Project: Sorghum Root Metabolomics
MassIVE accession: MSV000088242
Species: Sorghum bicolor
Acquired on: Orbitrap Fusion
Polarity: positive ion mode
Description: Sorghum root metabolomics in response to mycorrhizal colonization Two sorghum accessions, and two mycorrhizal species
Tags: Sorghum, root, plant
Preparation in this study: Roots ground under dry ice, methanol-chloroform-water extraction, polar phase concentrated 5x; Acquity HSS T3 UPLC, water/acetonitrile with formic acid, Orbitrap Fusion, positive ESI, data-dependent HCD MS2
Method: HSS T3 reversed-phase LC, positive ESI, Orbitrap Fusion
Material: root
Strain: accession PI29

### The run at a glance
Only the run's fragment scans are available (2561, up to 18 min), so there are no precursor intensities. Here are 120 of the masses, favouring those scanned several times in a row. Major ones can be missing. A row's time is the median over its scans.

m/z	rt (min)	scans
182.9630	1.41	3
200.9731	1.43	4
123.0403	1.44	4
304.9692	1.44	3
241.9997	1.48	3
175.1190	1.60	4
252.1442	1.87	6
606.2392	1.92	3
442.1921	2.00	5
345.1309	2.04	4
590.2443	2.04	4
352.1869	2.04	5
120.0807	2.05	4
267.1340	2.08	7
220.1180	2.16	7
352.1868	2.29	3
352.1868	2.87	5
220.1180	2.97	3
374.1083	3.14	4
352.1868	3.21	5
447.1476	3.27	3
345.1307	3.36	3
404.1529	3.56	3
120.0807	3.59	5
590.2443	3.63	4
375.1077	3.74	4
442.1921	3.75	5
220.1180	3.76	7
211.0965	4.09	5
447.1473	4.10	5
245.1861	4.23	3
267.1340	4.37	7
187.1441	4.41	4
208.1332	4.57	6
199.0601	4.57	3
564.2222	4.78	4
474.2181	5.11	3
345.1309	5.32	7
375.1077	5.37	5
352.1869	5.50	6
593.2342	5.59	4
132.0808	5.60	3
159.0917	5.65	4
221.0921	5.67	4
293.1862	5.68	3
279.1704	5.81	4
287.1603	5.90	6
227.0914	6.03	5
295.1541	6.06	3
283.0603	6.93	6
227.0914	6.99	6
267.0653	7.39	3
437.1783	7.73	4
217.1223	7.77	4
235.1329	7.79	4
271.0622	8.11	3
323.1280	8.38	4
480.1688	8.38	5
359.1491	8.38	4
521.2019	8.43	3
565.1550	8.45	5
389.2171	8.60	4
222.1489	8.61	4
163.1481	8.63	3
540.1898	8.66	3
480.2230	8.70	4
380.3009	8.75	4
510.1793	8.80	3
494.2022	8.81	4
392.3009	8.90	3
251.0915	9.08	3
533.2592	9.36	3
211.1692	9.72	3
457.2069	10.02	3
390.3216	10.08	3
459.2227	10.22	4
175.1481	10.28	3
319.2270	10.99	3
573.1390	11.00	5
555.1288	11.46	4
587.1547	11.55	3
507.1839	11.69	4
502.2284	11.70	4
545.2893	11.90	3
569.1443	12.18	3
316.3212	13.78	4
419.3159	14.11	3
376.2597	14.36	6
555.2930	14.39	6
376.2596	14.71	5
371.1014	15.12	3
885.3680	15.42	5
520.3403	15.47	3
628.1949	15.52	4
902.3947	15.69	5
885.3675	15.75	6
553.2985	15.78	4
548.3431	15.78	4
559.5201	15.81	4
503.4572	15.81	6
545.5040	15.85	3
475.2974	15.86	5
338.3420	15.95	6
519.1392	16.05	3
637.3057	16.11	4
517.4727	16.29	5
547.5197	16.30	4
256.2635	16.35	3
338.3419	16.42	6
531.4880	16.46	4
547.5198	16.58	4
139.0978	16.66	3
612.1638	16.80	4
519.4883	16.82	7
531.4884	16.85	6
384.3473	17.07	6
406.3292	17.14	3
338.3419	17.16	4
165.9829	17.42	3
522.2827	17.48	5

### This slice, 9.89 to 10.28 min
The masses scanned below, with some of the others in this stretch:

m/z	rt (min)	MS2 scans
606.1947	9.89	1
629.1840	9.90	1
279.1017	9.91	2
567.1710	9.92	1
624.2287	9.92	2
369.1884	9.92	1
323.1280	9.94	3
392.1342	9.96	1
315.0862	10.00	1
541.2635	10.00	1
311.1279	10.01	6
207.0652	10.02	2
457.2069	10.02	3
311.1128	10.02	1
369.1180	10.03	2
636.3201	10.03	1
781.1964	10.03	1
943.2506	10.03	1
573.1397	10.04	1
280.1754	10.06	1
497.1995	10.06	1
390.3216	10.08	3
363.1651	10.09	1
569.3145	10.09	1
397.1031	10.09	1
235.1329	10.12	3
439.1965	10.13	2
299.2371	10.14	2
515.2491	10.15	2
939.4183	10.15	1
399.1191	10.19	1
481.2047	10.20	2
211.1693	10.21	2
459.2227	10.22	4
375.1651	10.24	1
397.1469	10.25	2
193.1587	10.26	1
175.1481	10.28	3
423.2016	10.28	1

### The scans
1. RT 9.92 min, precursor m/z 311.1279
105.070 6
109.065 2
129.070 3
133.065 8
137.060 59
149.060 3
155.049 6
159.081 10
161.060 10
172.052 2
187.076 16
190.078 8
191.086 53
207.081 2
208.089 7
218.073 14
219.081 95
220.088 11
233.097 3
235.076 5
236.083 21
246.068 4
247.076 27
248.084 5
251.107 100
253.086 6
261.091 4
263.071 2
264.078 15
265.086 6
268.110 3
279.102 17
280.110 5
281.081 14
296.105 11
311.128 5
Composition C19H19O4+; not identified further. (p = 1.00).
Peak formulas, by exact mass:
- 311.128 = precursor
- 253.086 = C16H13O3+ loss of C3H6O
- 220.088 = C16H12O+•
- 219.081 = C16H11O+ loss of C3H8O3
- 191.086 = C15H11+
- 187.076 = C12H11O2+
- 161.060 = C10H9O2+
- 159.081 = C11H11O+
- 155.049 = C11H7O+
- 137.060 = C8H9O2+
- 133.065 = C9H9O+
- 105.070 = C8H9+

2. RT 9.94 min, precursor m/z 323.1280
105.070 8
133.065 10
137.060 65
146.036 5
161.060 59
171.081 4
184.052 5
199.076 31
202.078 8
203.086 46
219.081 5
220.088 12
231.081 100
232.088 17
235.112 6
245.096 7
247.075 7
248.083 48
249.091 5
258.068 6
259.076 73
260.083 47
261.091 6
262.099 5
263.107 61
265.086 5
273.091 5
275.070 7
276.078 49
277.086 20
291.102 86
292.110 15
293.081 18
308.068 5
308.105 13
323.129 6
Composition C20H19O4+; not identified further.

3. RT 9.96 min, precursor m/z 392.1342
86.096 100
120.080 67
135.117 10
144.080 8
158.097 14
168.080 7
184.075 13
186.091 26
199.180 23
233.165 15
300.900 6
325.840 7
Ion formula probably C19H22NO8+. Another ion of the same compound would help confirm this. (p = 0.72).
Peak formulas, by exact mass:
- 186.091 = C12H12NO+
- 184.075 = C12H10NO+
- 168.080 = C12H10N+
- 158.097 = C11H12N+
- 144.080 = C10H10N+
- 135.117 = C10H15+
- 120.080 = C8H10N+
- 86.096 = C5H12N+

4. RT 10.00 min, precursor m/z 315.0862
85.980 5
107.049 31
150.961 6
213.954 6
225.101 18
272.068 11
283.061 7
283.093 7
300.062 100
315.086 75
Likely formula C17H14O6 ([M+H]+, ion C17H15O6+). (p = 0.82).
Peak formulas, by exact mass:
- 315.086 = precursor
- 300.062 = C16H12O6+•
- 272.068 = C15H12O5+•
- 107.049 = C7H7O+

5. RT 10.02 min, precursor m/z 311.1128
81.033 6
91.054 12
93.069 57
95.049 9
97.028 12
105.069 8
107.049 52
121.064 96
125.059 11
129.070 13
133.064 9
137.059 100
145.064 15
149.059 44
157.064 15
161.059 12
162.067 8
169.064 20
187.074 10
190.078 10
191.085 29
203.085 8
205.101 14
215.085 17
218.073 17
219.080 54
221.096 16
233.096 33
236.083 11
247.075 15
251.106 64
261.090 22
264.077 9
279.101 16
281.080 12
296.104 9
Ion formula probably C15H19O7+. (p = 0.78).
Peak formulas, by exact mass:
- 187.074 = C12H11O2+
- 169.064 = C12H9O+
- 161.059 = C10H9O2+
- 157.064 = C11H9O+
- 149.059 = C9H9O2+
- 145.064 = C10H9O+
- 137.059 = C8H9O2+
- 133.064 = C9H9O+
- 129.070 = C10H9+
- 125.059 = C7H9O2+
- 121.064 = C8H9O+
- 107.049 = C7H7O+
- 105.069 = C8H9+
- 97.028 = C5H5O2+
- 95.049 = C6H7O+
- 93.069 = C7H9+
- 91.054 = C7H7+
- 81.033 = C5H5O+

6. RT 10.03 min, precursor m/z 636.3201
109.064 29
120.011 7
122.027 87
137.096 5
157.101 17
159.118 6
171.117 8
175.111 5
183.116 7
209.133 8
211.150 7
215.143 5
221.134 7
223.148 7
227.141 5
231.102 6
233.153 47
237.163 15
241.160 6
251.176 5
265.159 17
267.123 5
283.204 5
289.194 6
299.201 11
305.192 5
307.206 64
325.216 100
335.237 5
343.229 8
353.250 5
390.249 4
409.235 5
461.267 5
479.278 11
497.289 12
Ion formula probably C33H50NO9S+. (p = 0.78).
Peak formulas, by exact mass:
- 497.289 = C30H41O6+
- 479.278 = C30H39O5+
- 461.267 = C30H37O4+
- 409.235 = C26H33O4+
- 353.250 = C21H37O2S+
- 343.229 = C19H35O3S+
- 307.206 = C22H27O+
- 305.192 = C19H29OS+
- 289.194 = C22H25+
- 283.204 = C20H27O+
- 237.163 = C18H21+
- 233.153 = C15H21O2+
- 227.141 = C16H19O+
- 223.148 = C17H19+
- 209.133 = C16H17+
- 183.116 = C14H15+
- 175.111 = C12H15O+
- 171.117 = C13H15+
- 157.101 = C12H13+
- 137.096 = C9H13O+
- 122.027 = C3H8NO2S+
- 120.011 = C3H6NO2S+
- 109.064 = C7H9O+

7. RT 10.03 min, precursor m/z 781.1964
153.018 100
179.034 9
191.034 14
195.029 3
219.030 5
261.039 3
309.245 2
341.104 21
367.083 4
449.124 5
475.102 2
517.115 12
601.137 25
Ion formula probably C38H37O18+. (p = 0.69).
Peak formulas, by exact mass:
- 601.137 = C25H29O17+
- 191.034 = C10H7O4+
- 179.034 = C9H7O4+
- 153.018 = C7H5O4+

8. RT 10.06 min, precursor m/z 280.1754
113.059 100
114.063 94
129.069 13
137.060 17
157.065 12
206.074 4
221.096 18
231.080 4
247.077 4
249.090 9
Ion formula probably C12H26NO6+. (p = 0.58).
Peak formulas, by exact mass:
- 137.060 = C8H9O2+
- 129.069 = C10H9+
- 113.059 = C6H9O2+

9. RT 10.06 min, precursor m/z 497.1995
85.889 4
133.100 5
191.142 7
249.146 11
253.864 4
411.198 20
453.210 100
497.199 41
Likely formula C22H34O11 ([M+Na]+, ion C22H34NaO11+).

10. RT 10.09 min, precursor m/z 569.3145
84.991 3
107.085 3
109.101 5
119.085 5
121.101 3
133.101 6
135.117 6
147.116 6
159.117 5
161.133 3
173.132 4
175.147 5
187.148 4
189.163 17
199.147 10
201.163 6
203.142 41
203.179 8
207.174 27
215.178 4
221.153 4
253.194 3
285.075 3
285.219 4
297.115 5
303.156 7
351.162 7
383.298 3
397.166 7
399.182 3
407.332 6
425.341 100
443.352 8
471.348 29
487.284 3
Likely formula C30H48O8S ([M+H]+, ion C30H49O8S+). (p = 0.88).
Peak formulas, by exact mass:
- 425.341 = C29H45O2+
- 407.332 = C26H47OS+
- 397.166 = C20H29O6S+
- 351.162 = C19H27O4S+
- 297.115 = C15H21O4S+
- 215.178 = C16H23+
- 207.174 = C14H23O+
- 203.179 = C15H23+
- 203.142 = C14H19O+
- 201.163 = C15H21+
- 199.147 = C15H19+
- 189.163 = C14H21+
- 175.147 = C13H19+
- 173.132 = C13H17+
- 159.117 = C12H15+
- 147.116 = C11H15+
- 135.117 = C10H15+
- 133.101 = C10H13+
- 119.085 = C9H11+
- 109.101 = C8H13+

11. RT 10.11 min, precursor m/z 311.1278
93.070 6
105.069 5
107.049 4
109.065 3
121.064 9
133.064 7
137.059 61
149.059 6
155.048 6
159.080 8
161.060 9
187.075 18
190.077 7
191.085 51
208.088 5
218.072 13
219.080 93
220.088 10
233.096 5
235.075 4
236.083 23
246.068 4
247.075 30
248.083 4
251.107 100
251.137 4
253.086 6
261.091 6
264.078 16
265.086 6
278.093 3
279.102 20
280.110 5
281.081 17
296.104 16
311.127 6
Composition C19H19O4+; not identified further. (p = 1.00).
Peak formulas, by exact mass:
- 311.127 = precursor
- 296.104 = C18H16O4+•
- 279.102 = C18H15O3+ loss of CH4O
- 264.078 = C17H12O3+•
- 261.091 = C18H13O2+
- 253.086 = C16H13O3+ loss of C3H6O
- 251.107 = C17H15O2+ loss of C2H4O2
- 247.075 = C17H11O2+
- 236.083 = C16H12O2+•
- 235.075 = C16H11O2+ loss of C3H8O2
- 233.096 = C17H13O+ loss of C2H6O3
- 219.080 = C16H11O+ loss of C3H8O3
- 218.072 = C16H10O+•
- 191.085 = C15H11+
- 187.075 = C12H11O2+
- 161.060 = C10H9O2+
- 159.080 = C11H11O+
- 155.048 = C11H7O+
- 149.059 = C9H9O2+
- 137.059 = C8H9O2+
- 133.064 = C9H9O+
- 121.064 = C8H9O+
- 107.049 = C7H7O+
- 105.069 = C8H9+
- 93.070 = C7H9+

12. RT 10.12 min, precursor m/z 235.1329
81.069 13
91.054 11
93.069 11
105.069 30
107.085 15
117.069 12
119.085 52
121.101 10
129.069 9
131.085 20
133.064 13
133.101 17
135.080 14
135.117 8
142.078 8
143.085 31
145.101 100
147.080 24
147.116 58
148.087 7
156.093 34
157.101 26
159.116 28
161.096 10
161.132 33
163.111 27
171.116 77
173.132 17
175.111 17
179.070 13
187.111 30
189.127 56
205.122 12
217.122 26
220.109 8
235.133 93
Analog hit: Quadrone | CC1(C)CC23C4COC(=O)C2CCC1C3CC4=O | [M+H]+ | delta -14.0157 | -CH2. So [M+H]+ of C14H18O3. Most simply one CH2 fewer (demethylated form or lower homolog), position undetermined. The scaffold is a hypothesis.
Peak formulas, by exact mass:
- 235.133 = precursor
- 217.122 = C14H17O2+ loss of H2O
- 189.127 = C13H17O+ loss of CH2O2
- 175.111 = C12H15O+ loss of C2H4O2
- 171.116 = C13H15+ loss of CH2O2 + H2O
- 161.132 = C12H17+ loss of C2H2O3
- 161.096 = C11H13O+ loss of C3H6O2
- 159.116 = C12H15+ loss of C2H4O3
- 157.101 = C12H13+ loss of C2H6O3
- 156.093 = C12H12+•
- 147.116 = C11H15+ loss of C3H4O3
- 147.080 = C10H11O+ loss of C4H8O2
- 145.101 = C11H13+ loss of C3H6O3
- 143.085 = C11H11+ loss of C3H8O3
- 135.080 = C9H11O+
- 133.101 = C10H13+
- 133.064 = C9H9O+
- 131.085 = C10H11+
- 129.069 = C10H9+
- 121.101 = C9H13+
- 119.085 = C9H11+
- 117.069 = C9H9+
- 107.085 = C8H11+
- 105.069 = C8H9+
- 93.069 = C7H9+
- 91.054 = C7H7+
- 81.069 = C6H9+

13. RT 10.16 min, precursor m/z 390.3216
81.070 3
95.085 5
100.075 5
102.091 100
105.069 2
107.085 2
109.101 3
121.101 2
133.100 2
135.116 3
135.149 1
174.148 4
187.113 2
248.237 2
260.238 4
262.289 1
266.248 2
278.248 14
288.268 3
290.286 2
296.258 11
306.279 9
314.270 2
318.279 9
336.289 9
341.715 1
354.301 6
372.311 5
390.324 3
Likely formula C21H43NO5 ([M+H]+, ion C21H44NO5+). (p = 0.81).
Peak formulas, by exact mass:
- 390.324 = precursor
- 336.289 = C21H38NO2+ loss of 3 H2O
- 306.279 = C20H36NO+
- 296.258 = C18H34NO2+
- 278.248 = C18H32NO+
- 102.091 = C5H12NO+
- 100.075 = C5H10NO+
- 95.085 = C7H11+

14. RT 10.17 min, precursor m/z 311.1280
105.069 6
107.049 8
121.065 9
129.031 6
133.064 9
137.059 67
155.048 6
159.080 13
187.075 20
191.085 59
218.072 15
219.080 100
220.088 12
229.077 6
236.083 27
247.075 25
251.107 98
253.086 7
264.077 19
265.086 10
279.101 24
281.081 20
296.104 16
Composition C19H19O4+; not identified further. (p = 1.00).
Peak formulas, by exact mass:
- 279.101 = C18H15O3+ loss of CH4O
- 265.086 = C17H13O3+ loss of C2H6O
- 264.077 = C17H12O3+•
- 253.086 = C16H13O3+ loss of C3H6O
- 251.107 = C17H15O2+ loss of C2H4O2
- 247.075 = C17H11O2+
- 236.083 = C16H12O2+•
- 220.088 = C16H12O+•
- 219.080 = C16H11O+ loss of C3H8O3
- 218.072 = C16H10O+•
- 191.085 = C15H11+
- 187.075 = C12H11O2+
- 159.080 = C11H11O+
- 155.048 = C11H7O+
- 137.059 = C8H9O2+
- 133.064 = C9H9O+
- 121.065 = C8H9O+
- 107.049 = C7H7O+
- 105.069 = C8H9+

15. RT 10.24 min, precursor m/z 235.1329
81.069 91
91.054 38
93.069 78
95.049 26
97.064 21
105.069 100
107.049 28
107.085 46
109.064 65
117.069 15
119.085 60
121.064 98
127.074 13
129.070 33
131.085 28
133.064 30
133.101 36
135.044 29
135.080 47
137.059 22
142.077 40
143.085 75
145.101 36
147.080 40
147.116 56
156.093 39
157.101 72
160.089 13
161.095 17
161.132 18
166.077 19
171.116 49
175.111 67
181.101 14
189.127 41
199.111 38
Composition C14H19O3+; not identified further. (p = 1.00).
Peak formulas, by exact mass:
- 199.111 = C14H15O+ loss of 2 H2O
- 189.127 = C13H17O+ loss of CH2O2
- 181.101 = C14H13+ loss of 3 H2O
- 175.111 = C12H15O+ loss of C2H4O2
- 171.116 = C13H15+ loss of CH2O2 + H2O
- 166.077 = C13H10+•
- 161.132 = C12H17+ loss of C2H2O3
- 161.095 = C11H13O+ loss of C3H6O2
- 157.101 = C12H13+ loss of C2H6O3
- 156.093 = C12H12+•
- 147.116 = C11H15+ loss of C3H4O3
- 147.080 = C10H11O+ loss of C4H8O2
- 145.101 = C11H13+ loss of C3H6O3
- 143.085 = C11H11+ loss of C3H8O3
- 142.077 = C11H10+•
- 137.059 = C8H9O2+ loss of C6H10O
- 135.080 = C9H11O+
- 135.044 = C8H7O2+
- 133.101 = C10H13+
- 133.064 = C9H9O+
- 131.085 = C10H11+
- 129.070 = C10H9+
- 127.074 = C7H11O2+
- 121.064 = C8H9O+
- 119.085 = C9H11+
- 117.069 = C9H9+
- 109.064 = C7H9O+
- 107.085 = C8H11+
- 107.049 = C7H7O+
- 105.069 = C8H9+
- 97.064 = C6H9O+
- 95.049 = C6H7O+
- 93.069 = C7H9+
- 91.054 = C7H7+
- 81.069 = C6H9+

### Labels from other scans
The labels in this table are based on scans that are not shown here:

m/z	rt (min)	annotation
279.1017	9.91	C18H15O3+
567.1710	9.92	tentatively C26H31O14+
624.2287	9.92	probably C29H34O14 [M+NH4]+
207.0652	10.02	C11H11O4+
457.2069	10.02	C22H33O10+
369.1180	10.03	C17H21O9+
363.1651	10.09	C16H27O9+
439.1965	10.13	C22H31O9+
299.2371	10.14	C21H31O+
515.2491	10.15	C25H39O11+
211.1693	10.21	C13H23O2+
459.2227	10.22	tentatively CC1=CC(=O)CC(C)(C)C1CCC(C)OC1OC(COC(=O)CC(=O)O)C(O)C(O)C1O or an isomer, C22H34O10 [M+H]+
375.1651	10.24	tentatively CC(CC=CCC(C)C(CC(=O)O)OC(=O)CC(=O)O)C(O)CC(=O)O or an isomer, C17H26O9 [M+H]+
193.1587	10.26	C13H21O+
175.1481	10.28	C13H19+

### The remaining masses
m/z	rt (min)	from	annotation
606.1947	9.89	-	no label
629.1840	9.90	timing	probably [M+Na]+ of the molecule that gives 624.2287 (C29H34O14)
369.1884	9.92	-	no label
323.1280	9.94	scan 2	probably C20H19O4+
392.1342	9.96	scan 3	tentatively C19H22NO8+
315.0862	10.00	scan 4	probably C17H14O6 [M+H]+
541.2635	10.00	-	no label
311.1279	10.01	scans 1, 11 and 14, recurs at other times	C19H19O4+ (perhaps background, or a peak's tail)
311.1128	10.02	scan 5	tentatively C15H19O7+
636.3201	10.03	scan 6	tentatively C33H50NO9S+
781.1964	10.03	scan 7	tentatively C38H37O18+
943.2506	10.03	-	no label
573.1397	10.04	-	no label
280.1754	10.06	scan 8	tentatively C12H26NO6+
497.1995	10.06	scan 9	probably C22H34O11 [M+Na]+
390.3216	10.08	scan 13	probably C21H43NO5 [M+H]+
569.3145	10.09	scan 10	probably C30H48O8S [M+H]+
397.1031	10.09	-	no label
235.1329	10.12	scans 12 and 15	probably C14H18O3 [M+H]+
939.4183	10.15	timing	probably [2M+Na]+ of the molecule that gives 459.2227 (C22H34O10)
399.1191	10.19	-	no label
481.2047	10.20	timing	probably [M+Na]+ of the molecule that gives 459.2227 (C22H34O10)
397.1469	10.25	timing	probably [M+Na]+ of the molecule that gives 375.1651 (C17H26O9)
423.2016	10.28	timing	probably [M+H-2H2O]+ of the molecule that gives 459.2227 (C22H34O10)

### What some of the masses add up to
- At 9.92 min, 2 masses probably come from one molecule, C29H34O14: 624.2287 [M+NH4]+ and 629.1840 [M+Na]+.
- At 10.22 min, 4 masses probably come from one molecule, tentatively CC1=CC(=O)CC(C)(C)C1CCC(C)OC1OC(COC(=O)CC(=O)O)C(O)C(O)C1O or an isomer (C22H34O10): 459.2227 [M+H]+, 481.2047 [M+Na]+, 423.2016 [M+H-2H2O]+ and 939.4183 [2M+Na]+.
- At 10.24 min, 2 masses probably come from one molecule, tentatively CC(CC=CCC(C)C(CC(=O)O)OC(=O)CC(=O)O)C(O)CC(=O)O or an isomer (C17H26O9): 375.1651 [M+H]+ and 397.1469 [M+Na]+.